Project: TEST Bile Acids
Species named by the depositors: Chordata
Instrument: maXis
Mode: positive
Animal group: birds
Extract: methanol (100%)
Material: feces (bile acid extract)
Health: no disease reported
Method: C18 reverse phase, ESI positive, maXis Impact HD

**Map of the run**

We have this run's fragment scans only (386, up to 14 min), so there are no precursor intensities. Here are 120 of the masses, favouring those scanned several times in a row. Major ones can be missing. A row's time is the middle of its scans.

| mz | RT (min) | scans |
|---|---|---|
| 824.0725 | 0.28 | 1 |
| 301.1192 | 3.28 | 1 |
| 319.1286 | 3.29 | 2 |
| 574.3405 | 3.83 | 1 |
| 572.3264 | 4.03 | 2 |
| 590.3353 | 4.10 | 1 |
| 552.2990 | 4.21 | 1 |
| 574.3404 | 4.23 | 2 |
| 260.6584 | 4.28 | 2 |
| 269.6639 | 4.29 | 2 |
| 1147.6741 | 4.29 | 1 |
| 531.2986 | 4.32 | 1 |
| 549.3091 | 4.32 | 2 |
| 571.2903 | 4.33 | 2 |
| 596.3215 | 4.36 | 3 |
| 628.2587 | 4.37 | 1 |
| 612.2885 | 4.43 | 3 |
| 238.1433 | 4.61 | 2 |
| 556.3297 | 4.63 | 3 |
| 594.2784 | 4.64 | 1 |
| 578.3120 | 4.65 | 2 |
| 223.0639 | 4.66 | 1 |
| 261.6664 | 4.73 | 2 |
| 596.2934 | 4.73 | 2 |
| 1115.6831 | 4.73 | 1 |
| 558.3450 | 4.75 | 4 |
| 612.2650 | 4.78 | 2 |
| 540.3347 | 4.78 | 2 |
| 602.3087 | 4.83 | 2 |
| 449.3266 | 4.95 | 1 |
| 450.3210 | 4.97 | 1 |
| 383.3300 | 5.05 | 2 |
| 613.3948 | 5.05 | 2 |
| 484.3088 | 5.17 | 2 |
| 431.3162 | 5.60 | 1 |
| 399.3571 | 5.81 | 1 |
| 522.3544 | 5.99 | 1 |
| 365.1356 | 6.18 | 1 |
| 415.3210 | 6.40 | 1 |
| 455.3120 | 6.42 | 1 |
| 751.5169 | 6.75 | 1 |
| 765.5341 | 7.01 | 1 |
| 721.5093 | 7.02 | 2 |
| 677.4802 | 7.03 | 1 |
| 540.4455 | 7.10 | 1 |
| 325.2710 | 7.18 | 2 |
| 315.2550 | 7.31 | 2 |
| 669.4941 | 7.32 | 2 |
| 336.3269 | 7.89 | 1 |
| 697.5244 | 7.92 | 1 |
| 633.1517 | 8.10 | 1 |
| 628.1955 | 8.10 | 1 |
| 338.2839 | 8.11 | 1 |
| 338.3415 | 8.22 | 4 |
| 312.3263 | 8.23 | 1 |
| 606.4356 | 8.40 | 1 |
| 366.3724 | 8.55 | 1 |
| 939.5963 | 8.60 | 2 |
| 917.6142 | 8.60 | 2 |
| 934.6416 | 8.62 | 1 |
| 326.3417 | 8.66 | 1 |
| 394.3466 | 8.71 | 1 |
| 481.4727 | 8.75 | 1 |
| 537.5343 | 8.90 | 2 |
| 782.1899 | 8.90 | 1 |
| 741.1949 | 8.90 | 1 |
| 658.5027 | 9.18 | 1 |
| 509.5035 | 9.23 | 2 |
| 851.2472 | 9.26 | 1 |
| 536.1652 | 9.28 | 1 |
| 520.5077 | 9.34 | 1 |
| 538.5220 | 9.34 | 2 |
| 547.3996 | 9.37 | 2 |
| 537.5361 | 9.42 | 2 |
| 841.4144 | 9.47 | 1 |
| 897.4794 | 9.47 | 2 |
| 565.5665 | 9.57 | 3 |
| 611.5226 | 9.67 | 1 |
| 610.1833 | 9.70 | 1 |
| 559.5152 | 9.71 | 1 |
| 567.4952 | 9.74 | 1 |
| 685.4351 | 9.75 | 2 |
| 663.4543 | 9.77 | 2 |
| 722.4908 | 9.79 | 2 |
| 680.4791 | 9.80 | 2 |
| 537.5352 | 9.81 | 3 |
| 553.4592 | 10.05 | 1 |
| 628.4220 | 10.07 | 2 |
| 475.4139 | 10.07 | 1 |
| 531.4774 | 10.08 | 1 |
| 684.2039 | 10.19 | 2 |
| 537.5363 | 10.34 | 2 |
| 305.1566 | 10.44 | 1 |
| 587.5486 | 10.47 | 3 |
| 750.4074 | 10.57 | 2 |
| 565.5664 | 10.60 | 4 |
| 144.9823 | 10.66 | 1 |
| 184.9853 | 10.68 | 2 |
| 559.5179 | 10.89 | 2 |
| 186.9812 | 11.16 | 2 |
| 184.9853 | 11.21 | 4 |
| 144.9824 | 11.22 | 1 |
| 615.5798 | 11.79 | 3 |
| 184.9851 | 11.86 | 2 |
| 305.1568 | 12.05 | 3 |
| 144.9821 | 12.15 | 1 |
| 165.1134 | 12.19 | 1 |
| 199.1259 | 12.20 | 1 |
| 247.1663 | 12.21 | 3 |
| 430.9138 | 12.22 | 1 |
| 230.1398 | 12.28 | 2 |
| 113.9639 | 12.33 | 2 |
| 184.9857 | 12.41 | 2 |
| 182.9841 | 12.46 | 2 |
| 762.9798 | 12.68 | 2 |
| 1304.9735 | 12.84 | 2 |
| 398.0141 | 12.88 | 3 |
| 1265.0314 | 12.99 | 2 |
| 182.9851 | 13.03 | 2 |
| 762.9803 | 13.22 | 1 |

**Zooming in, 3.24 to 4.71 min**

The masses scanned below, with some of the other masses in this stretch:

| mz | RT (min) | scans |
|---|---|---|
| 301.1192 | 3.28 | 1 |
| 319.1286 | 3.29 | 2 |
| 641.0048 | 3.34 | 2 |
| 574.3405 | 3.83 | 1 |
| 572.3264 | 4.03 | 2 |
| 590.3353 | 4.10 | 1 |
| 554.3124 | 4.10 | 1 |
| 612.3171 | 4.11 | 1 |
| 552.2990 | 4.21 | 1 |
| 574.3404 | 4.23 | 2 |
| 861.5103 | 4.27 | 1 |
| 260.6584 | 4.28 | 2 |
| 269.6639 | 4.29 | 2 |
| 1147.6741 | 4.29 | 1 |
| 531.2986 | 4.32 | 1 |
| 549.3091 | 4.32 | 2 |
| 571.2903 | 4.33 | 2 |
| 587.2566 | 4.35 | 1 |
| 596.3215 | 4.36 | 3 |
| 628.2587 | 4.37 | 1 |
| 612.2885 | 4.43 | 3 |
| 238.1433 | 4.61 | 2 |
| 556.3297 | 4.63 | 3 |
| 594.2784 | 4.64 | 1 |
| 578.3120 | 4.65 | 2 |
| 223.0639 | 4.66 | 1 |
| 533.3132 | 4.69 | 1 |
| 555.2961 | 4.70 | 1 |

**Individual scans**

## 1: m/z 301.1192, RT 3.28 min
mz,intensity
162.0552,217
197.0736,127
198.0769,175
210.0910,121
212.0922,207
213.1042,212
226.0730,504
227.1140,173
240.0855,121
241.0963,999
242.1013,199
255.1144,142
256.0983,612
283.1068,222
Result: C16H17N2O4+; most likely C16H16N2O4 as [M+H]+. No structure assigned. (p = 0.71).
Peaks: m/z 162.0552 C9H8NO2+ | m/z 198.0769 C9H12NO4+ | m/z 210.0910 C14H12NO+ loss of C2H5NO3 | m/z 212.0922 C10H14NO4+ loss of C6H3N | m/z 226.0730 C13H10N2O2+• | m/z 241.0963 C14H13N2O2+ loss of C2H4O2 | m/z 283.1068 C16H15N2O3+ loss of H2O

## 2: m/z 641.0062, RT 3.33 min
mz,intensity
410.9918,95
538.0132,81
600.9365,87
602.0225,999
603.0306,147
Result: Ranked ion formulas (unconfirmed): C22H20NaO17P2+, score 0.11.

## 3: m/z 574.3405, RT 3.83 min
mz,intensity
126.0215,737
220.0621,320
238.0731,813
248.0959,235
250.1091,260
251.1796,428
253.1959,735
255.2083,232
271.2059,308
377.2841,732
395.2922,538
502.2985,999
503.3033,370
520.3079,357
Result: Likely CC(CCC(O)C(C)C(=O)NCCS(=O)(=O)O)C1CCC2C3C(O)CC4CC(O)CCC4(C)C3CC(O)C12C or a close isomer (C29H51NO8S, [M+H]+). (p = 0.85). Likely class: Steroids and steroid derivatives.
Peaks: m/z 126.0215 C2H8NO3S+ | m/z 248.0959 C10H18NO4S+ | m/z 251.1796 C19H23+ | m/z 253.1959 C19H25+ | m/z 271.2059 C19H27O+ | m/z 377.2841 C27H37O+ | m/z 502.2985 C29H44NO4S+ | m/z 520.3079 C29H46NO5S+ loss of 3 H2O

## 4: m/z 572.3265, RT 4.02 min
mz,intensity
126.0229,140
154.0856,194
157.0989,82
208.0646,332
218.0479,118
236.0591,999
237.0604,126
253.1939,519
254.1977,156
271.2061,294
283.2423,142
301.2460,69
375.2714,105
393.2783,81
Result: C29H50NO8S+; most likely C29H49NO8S as [M+H]+. No structure assigned. (p = 0.89). Likely class: Steroids and steroid derivatives.
Peaks: m/z 126.0229 C2H8NO3S+ | m/z 154.0856 C8H12NO2+ | m/z 208.0646 C7H14NO4S+ | m/z 218.0479 C8H12NO4S+ | m/z 236.0591 C8H14NO5S+ | m/z 271.2061 C19H27O+ | m/z 283.2423 C21H31+ | m/z 375.2714 C24H39OS+ | m/z 393.2783 C27H37O2+

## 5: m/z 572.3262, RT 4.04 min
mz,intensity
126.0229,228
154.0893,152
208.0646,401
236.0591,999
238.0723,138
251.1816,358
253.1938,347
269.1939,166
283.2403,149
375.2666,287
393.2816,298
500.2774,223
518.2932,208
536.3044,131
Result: C29H50NO8S+; most likely C29H49NO8S as [M+H]+. No structure assigned.

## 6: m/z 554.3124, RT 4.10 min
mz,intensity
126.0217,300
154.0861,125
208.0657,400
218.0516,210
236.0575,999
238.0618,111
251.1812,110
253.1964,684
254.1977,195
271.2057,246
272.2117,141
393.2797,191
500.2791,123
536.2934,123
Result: Ion formula probably C29H48NO7S+.

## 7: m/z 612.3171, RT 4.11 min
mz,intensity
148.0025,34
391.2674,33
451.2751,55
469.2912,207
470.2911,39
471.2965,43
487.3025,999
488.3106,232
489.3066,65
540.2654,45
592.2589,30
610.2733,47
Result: C29H51NNaO9S+; most likely C29H51NO9S as [M+Na]+. No structure assigned. (p = 0.78).
Peaks: m/z 487.3025 C27H44NaO6+ | m/z 488.3106 C27H45NaO6+•

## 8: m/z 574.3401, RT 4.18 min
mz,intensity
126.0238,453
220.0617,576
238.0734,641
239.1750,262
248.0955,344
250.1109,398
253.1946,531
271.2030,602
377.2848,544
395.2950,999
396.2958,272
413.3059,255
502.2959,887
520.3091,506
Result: Likely CC(CCC(O)C(C)C(=O)NCCS(=O)(=O)O)C1CCC2C3C(O)CC4CC(O)CCC4(C)C3CC(O)C12C or a close isomer (C29H51NO8S, [M+H]+). (p = 0.84).
Peaks: m/z 238.0734 C8H16NO5S+ | m/z 248.0955 C10H18NO4S+ | m/z 250.1109 C10H20NO4S+ | m/z 253.1946 C19H25+ | m/z 377.2848 C27H37O+ | m/z 395.2950 C27H39O2+ | m/z 413.3059 C27H41O3+ | m/z 502.2959 C26H46O7S+• | m/z 520.3091 C29H46NO5S+ loss of 3 H2O

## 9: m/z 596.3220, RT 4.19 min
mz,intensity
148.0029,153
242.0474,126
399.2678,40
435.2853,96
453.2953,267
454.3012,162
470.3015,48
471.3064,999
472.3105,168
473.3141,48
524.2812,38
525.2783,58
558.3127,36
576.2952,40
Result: Likely CC(CCC(O)C(C)C(=O)NCCS(=O)(=O)O)C1CCC2C3C(O)CC4CC(O)CCC4(C)C3CC(O)C12C or a close isomer (C29H51NO8S, [M+Na]+). (p = 0.70).
Peaks: m/z 242.0474 C10H12NO4S+ | m/z 399.2678 C24H40NaOS+ | m/z 471.3064 C27H44NaO5+

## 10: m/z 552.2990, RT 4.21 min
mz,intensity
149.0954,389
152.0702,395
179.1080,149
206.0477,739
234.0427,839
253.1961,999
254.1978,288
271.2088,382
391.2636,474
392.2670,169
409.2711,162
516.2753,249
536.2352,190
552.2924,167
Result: Ion formula probably C29H46NO7S+. (p = 0.66).
Peaks: m/z 149.0954 C10H13O+ | m/z 152.0702 C8H10NO2+ | m/z 206.0477 C7H12NO4S+ | m/z 234.0427 C8H12NO5S+ | m/z 271.2088 C16H31OS+ | m/z 391.2636 C27H35O2+ | m/z 552.2924 C29H46NO7S+ (precursor)

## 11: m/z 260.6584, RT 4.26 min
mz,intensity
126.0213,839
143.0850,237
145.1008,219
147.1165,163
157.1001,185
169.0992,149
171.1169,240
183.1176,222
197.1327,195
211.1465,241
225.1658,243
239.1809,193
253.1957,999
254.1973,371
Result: Unassigned.

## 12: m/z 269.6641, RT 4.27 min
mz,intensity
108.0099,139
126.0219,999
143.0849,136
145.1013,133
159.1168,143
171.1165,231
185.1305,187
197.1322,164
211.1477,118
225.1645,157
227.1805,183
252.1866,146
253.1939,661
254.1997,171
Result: Not annotated.

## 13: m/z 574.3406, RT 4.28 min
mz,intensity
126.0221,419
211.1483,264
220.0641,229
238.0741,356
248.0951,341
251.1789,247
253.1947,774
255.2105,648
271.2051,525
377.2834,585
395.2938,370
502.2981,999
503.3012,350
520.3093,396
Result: Likely CC(CCC(O)C(C)C(=O)NCCS(=O)(=O)O)C1CCC2C3C(O)CC4CC(O)CCC4(C)C3CC(O)C12C or a close isomer (C29H51NO8S, [M+H]+). (p = 0.87). Likely class: Steroids and steroid derivatives.
Peaks: m/z 126.0221 C2H8NO3S+ | m/z 211.1483 C16H19+ | m/z 220.0641 C8H14NO4S+ | m/z 238.0741 C8H16NO5S+ | m/z 248.0951 C10H18NO4S+ | m/z 251.1789 C19H23+ | m/z 253.1947 C19H25+ | m/z 255.2105 C19H27+ | m/z 271.2051 C19H27O+ | m/z 377.2834 C27H37O+ | m/z 395.2938 C27H39O2+ | m/z 502.2981 C29H44NO4S+ | m/z 520.3093 C29H46NO5S+ loss of 3 H2O

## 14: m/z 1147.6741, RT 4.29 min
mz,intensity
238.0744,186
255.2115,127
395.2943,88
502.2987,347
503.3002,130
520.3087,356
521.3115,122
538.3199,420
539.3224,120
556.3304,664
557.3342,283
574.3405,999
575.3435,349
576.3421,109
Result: Appears at about the same time as scan 8, and together they fit one molecule, C29H51NO8S, as [M+H]+ there and [2M+H]+ here. The ion is then C58H103N2O16S2+.

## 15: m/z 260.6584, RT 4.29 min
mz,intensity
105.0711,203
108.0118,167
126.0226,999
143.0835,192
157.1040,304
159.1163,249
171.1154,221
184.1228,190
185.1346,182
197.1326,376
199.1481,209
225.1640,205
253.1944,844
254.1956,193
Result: No confident match or formula.

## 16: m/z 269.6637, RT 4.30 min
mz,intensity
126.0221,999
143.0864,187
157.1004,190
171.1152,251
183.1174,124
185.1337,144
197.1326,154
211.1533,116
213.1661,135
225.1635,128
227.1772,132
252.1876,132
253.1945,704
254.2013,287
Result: Not annotated.

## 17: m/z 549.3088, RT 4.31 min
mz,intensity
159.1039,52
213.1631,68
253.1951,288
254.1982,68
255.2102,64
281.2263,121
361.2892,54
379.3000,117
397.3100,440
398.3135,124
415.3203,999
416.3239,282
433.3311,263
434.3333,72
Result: Ion formula probably C27H49O9S+. This ion alone may not settle the call.

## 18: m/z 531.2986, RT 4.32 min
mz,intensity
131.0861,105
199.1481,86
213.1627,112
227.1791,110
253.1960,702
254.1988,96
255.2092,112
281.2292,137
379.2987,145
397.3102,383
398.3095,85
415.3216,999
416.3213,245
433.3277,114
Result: Composition C27H47O8S+; not identified further. A better scan would help confirm this.

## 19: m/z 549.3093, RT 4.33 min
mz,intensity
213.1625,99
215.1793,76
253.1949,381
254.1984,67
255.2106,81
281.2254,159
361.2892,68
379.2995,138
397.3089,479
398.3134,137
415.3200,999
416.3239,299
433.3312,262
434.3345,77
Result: Ion formula probably C27H49O9S+. This ion alone may not settle the call.

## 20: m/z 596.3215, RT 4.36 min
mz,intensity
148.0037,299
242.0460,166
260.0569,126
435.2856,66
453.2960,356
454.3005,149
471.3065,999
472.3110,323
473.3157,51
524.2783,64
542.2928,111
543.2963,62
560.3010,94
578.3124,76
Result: Tentatively CC(CCC(O)C(C)C(=O)NCCS(=O)(=O)O)C1CCC2C3C(O)CC4CC(O)CCC4(C)C3CC(O)C12C or a related isomer (C29H51NO8S, [M+Na]+). (p = 0.69).
Peaks: m/z 242.0460 C8H13NNaO4S+ | m/z 260.0569 C8H15NNaO5S+ | m/z 471.3065 C27H44NaO5+ | m/z 543.2963 C26H48NaO8S+ loss of C3H3N | m/z 578.3124 C29H49NNaO7S+ loss of H2O

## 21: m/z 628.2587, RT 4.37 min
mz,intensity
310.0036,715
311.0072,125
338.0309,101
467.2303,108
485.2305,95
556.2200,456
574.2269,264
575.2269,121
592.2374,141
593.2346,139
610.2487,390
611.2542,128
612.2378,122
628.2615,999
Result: Ranked ion formulas (unconfirmed): C33H40ClFN3O6+, score 0.50; C32H40FN3O7P+, score 0.50. Precursor loses H2O to 610.2487, 2 H2O to 592.2374, 3 H2O to 574.2269.

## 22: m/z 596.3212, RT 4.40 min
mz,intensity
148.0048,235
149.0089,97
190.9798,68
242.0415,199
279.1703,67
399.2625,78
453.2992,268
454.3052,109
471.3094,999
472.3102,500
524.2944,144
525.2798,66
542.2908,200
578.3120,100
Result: Tentatively CC(CCC(O)C(C)C(=O)NCCS(=O)(=O)O)C1CCC2C3C(O)CC4CC(O)CCC4(C)C3CC(O)C12C or a related isomer (C29H51NO8S, [M+Na]+). (p = 0.68).
Peaks: m/z 453.2992 C24H46NaO4S+ | m/z 471.3094 C27H44NaO5+ | m/z 472.3102 C25H46NO5S+ | m/z 578.3120 C29H49NNaO7S+ loss of H2O

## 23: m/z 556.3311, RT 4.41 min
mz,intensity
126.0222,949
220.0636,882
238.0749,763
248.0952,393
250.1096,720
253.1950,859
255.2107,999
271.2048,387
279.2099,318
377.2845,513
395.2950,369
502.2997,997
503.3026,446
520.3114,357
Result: Composition C29H50NO7S+; not identified further. (p = 1.00). Likely class: Steroids and steroid derivatives.
Peaks: m/z 126.0222 C2H8NO3S+ | m/z 220.0636 C8H14NO4S+ | m/z 238.0749 C8H16NO5S+ | m/z 248.0952 C10H18NO4S+ | m/z 253.1950 C19H25+ | m/z 255.2107 C19H27+ | m/z 271.2048 C19H27O+ | m/z 279.2099 C21H27+ | m/z 377.2845 C27H37O+ | m/z 395.2950 C27H39O2+ | m/z 502.2997 C29H44NO4S+ loss of 3 H2O

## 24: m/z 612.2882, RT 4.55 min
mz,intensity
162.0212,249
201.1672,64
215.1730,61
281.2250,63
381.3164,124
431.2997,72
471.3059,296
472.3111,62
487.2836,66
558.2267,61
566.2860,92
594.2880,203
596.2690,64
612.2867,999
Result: No confident match or formula.

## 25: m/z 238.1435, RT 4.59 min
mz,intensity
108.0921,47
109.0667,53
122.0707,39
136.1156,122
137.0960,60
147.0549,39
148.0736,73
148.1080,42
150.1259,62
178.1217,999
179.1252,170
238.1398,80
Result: Ion formula probably C13H20NO3+. The call may need more than this one scan. (p = 0.70).
Peaks: m/z 137.0960 C9H13O+ | m/z 178.1217 C11H16NO+ loss of C2H4O2

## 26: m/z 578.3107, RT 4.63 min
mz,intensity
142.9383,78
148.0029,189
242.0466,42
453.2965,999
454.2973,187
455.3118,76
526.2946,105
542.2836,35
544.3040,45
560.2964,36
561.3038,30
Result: C29H49NNaO7S+; most likely C29H49NO7S as [M+Na]+. No structure assigned. (p = 0.95). Likely class: Steroids and steroid derivatives.
Chance of each structure for C29H49NO7S [M+Na]+: CC(CCCC(C)C1CCC2C3C(O)CC4CC(=O)CCC4(C)C3CC(O)C12C)C(=O)NCCS(=O)(=O)O (in silico) (10%) | not listed (90%)
Peaks: m/z 242.0466 C8H13NNaO4S+ | m/z 453.2965 C27H42NaO4+ | m/z 455.3118 C27H44NaO4+

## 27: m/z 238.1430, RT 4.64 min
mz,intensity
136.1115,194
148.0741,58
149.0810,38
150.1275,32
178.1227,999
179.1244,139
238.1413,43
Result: C13H20NO3+; most likely C13H19NO3 as [M+H]+. No structure assigned. (p = 0.85).
Peaks: m/z 136.1115 C9H14N+ | m/z 178.1227 C11H16NO+ loss of C2H4O2 | m/z 238.1413 C13H20NO3+ (precursor)

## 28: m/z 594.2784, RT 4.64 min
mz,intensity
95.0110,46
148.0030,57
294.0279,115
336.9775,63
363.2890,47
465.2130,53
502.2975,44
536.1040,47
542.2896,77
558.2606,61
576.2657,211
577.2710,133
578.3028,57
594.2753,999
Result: Ion formula probably C30H41N3NaO8+.

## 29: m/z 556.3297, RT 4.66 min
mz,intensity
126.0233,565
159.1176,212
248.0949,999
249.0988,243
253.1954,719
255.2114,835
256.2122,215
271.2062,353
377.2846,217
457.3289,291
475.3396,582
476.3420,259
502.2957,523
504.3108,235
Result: Elutes with scan 26, and together they fit one molecule, C29H49NO7S, as [M+Na]+ there and [M+H]+ here. So this ion is probably C29H50NO7S+.
Peaks: m/z 159.1176 C12H15+ | m/z 248.0949 C10H18NO4S+ | m/z 253.1954 C19H25+ | m/z 255.2114 C19H27+ | m/z 271.2062 C19H27O+ | m/z 377.2846 C27H37O+ | m/z 502.2957 C26H46O7S+•

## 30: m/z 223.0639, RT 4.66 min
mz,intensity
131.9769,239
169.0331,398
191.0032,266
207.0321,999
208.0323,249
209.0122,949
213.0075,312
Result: Reads as metal adduct ion. (p = 0.67)

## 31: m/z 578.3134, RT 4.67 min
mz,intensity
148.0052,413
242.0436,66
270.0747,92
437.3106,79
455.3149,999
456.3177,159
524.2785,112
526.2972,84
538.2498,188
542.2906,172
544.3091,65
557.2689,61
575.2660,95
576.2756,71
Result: Composition C29H49NNaO7S+; not identified further. A better scan would help confirm this.

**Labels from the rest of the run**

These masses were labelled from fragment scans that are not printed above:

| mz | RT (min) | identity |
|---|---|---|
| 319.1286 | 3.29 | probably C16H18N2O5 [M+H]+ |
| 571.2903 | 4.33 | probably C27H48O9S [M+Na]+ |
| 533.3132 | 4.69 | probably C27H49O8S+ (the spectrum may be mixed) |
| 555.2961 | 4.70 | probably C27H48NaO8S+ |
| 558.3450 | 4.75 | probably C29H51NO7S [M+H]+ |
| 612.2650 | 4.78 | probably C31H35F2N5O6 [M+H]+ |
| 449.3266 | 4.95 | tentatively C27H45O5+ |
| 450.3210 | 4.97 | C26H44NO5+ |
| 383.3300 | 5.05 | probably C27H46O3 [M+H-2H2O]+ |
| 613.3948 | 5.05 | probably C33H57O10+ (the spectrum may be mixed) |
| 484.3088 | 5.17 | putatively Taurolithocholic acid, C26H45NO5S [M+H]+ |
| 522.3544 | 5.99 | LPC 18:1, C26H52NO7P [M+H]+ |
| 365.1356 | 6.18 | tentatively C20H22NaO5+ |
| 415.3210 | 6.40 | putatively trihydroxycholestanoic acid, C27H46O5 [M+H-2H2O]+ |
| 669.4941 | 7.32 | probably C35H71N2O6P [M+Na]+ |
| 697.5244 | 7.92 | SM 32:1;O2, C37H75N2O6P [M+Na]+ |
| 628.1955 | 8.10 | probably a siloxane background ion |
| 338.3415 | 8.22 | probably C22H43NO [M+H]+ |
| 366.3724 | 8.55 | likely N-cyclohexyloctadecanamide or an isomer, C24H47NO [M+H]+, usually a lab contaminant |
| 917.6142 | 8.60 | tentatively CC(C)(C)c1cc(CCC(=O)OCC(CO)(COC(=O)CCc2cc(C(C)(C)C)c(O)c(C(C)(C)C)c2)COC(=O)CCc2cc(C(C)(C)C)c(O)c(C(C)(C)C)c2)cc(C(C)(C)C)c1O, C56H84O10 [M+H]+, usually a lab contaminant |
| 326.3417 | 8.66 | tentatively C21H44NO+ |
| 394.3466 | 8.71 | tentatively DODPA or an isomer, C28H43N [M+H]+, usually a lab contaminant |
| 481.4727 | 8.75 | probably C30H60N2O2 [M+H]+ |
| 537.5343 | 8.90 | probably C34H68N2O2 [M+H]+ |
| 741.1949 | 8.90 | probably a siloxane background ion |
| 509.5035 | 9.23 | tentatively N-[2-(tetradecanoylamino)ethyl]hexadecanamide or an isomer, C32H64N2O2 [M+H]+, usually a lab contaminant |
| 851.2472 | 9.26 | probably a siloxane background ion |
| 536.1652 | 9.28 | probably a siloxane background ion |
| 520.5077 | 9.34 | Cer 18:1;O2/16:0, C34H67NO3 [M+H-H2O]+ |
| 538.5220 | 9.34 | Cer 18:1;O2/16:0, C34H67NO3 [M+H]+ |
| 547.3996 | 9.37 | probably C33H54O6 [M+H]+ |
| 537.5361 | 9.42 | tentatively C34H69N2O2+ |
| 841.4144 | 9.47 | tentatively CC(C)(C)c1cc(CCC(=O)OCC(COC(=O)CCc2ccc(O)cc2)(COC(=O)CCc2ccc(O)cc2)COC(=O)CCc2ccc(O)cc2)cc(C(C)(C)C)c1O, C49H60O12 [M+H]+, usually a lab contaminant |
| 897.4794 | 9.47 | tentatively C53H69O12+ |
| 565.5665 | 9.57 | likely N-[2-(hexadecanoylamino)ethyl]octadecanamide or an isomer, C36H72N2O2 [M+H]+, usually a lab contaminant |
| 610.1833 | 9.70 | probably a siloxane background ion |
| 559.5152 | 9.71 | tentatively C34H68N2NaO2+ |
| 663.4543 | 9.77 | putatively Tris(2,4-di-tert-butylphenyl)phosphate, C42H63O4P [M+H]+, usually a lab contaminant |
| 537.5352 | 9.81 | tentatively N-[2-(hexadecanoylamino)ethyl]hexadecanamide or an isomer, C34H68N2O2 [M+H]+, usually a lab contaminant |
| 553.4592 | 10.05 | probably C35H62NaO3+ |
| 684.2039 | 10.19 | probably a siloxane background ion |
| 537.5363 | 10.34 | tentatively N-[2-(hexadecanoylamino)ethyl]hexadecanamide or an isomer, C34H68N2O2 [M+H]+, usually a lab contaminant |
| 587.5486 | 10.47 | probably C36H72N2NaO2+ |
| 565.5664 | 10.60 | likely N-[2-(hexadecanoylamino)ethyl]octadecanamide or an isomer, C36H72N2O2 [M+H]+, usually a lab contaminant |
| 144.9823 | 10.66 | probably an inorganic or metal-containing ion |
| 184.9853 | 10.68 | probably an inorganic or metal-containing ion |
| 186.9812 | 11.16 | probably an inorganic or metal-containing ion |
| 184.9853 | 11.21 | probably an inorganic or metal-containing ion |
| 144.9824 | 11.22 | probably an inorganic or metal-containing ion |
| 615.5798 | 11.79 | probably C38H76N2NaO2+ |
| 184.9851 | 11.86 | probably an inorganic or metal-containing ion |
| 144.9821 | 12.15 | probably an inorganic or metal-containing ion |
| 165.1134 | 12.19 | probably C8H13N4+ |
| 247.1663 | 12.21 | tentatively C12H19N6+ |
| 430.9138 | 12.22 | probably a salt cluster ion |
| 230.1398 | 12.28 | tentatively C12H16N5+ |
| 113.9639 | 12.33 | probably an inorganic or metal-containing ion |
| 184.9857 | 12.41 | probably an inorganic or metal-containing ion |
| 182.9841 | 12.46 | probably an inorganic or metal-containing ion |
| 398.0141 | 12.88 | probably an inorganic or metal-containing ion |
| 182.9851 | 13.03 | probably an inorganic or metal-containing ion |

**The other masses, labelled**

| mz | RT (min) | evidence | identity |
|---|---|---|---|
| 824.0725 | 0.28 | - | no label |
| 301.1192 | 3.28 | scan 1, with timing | probably [M+H-H2O]+ of the molecule that gives 319.1286 (C16H18N2O5) |
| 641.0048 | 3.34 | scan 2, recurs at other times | no label (perhaps background, or a peak's tail) |
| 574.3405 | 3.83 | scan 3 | likely CC(CCC(O)C(C)C(=O)NCCS(=O)(=O)O)C1CCC2C3C(O)CC4CC(O)CCC4(C)C3CC(O)C12C or an isomer, C29H51NO8S [M+H]+ |
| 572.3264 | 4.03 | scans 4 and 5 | probably C29H49NO8S [M+H]+ |
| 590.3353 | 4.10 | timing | probably [M+H]+ of the molecule that gives 612.3171 (C29H51NO9S) |
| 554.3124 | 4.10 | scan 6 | tentatively C29H48NO7S+ |
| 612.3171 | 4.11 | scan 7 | probably C29H51NO9S [M+Na]+ |
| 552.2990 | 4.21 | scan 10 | tentatively C29H46NO7S+ |
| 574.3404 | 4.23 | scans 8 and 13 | likely CC(CCC(O)C(C)C(=O)NCCS(=O)(=O)O)C1CCC2C3C(O)CC4CC(O)CCC4(C)C3CC(O)C12C or an isomer, C29H51NO8S [M+H]+ |
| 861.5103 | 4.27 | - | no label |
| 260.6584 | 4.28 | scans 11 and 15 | no label |
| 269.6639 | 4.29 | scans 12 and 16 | no label |
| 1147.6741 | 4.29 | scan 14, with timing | probably [2M+H]+ of the molecule that gives 574.3404 (C29H51NO8S) |
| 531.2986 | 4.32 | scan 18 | probably C27H47O8S+ |
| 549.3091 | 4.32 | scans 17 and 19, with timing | probably [M+H]+ of the molecule that gives 571.2903 (C27H48O9S) |
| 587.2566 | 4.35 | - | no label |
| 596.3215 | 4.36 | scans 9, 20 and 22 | likely CC(CCC(O)C(C)C(=O)NCCS(=O)(=O)O)C1CCC2C3C(O)CC4CC(O)CCC4(C)C3CC(O)C12C or an isomer, C29H51NO8S [M+Na]+ |
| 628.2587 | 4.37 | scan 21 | no label |
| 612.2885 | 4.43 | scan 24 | no label |
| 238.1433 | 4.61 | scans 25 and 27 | probably C13H19NO3 [M+H]+ |
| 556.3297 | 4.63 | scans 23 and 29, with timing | probably [M+H]+ of the molecule that gives 578.3120 (C29H49NO7S) |
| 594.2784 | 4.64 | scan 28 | tentatively C30H41N3NaO8+ |
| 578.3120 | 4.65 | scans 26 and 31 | probably C29H49NO7S [M+Na]+ |
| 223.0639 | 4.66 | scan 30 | probably a metal adduct ion |
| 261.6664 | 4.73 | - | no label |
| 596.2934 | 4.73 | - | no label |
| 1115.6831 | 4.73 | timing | probably [2M+H]+ of the molecule that gives 558.3450 (C29H51NO7S) |
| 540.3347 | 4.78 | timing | probably [M+H-H2O]+ of the molecule that gives 558.3450 (C29H51NO7S) |
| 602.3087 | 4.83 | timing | probably [M+2Na-H]+ of the molecule that gives 558.3450 (C29H51NO7S) |
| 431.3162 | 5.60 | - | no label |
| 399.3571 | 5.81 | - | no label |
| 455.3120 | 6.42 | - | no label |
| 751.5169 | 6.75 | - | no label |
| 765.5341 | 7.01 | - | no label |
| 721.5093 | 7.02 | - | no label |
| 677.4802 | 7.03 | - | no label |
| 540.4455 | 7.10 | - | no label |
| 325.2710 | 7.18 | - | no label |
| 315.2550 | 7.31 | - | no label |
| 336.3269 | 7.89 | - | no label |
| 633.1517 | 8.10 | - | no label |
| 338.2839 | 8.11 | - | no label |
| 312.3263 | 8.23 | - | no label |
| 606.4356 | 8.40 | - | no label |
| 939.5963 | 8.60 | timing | probably [M+Na]+ of the molecule that gives 917.6142 (C56H84O10), usually a lab contaminant |
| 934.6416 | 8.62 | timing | probably [M+NH4]+ of the molecule that gives 917.6142 (C56H84O10), usually a lab contaminant |
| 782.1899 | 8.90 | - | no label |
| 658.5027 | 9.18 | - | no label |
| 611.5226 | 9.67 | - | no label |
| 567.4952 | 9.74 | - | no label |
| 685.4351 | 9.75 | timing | probably [M+Na]+ of the molecule that gives 663.4543 (putatively Tris(2,4-di-tert-butylphenyl)phosphate), usually a lab contaminant |
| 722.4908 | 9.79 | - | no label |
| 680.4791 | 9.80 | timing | probably [M+NH4]+ of the molecule that gives 663.4543 (putatively Tris(2,4-di-tert-butylphenyl)phosphate), usually a lab contaminant |
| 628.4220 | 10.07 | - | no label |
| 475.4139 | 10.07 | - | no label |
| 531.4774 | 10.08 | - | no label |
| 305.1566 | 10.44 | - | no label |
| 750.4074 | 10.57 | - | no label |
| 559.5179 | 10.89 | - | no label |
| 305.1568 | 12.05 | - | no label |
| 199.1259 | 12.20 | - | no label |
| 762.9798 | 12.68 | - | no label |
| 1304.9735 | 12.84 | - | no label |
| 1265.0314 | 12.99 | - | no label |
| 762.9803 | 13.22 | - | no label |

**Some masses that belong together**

- At 3.29 min, 2 masses probably come from one molecule, C16H18N2O5: 319.1286 [M+H]+ and 301.1192 [M+H-H2O]+.
- At 4.11 min, 2 masses probably come from one molecule, C29H51NO9S: 612.3171 [M+Na]+ and 590.3353 [M+H]+.
- At 4.23 min, 2 masses probably come from one molecule, likely CC(CCC(O)C(C)C(=O)NCCS(=O)(=O)O)C1CCC2C3C(O)CC4CC(O)CCC4(C)C3CC(O)C12C or an isomer (C29H51NO8S): 574.3404 [M+H]+ and 1147.6741 [2M+H]+.
- At 4.33 min, 2 masses probably come from one molecule, C27H48O9S: 571.2903 [M+Na]+ and 549.3091 [M+H]+.
- At 4.65 min, 2 masses probably come from one molecule, C29H49NO7S: 578.3120 [M+Na]+ and 556.3297 [M+H]+.
- At 4.75 min, 4 masses probably come from one molecule, C29H51NO7S: 558.3450 [M+H]+, 540.3347 [M+H-H2O]+, 602.3087 [M+2Na-H]+ and 1115.6831 [2M+H]+.
- At 8.60 min, 3 masses probably come from one molecule, tentatively CC(C)(C)c1cc(CCC(=O)OCC(CO)(COC(=O)CCc2cc(C(C)(C)C)c(O)c(C(C)(C)C)c2)COC(=O)CCc2cc(C(C)(C)C)c(O)c(C(C)(C)C)c2)cc(C(C)(C)C)c1O (C56H84O10), usually a lab contaminant: 917.6142 [M+H]+, 939.5963 [M+Na]+ and 934.6416 [M+NH4]+.
- At 9.77 min, 3 masses probably come from one molecule, putatively Tris(2,4-di-tert-butylphenyl)phosphate (C42H63O4P), usually a lab contaminant: 663.4543 [M+H]+, 685.4351 [M+Na]+ and 680.4791 [M+NH4]+.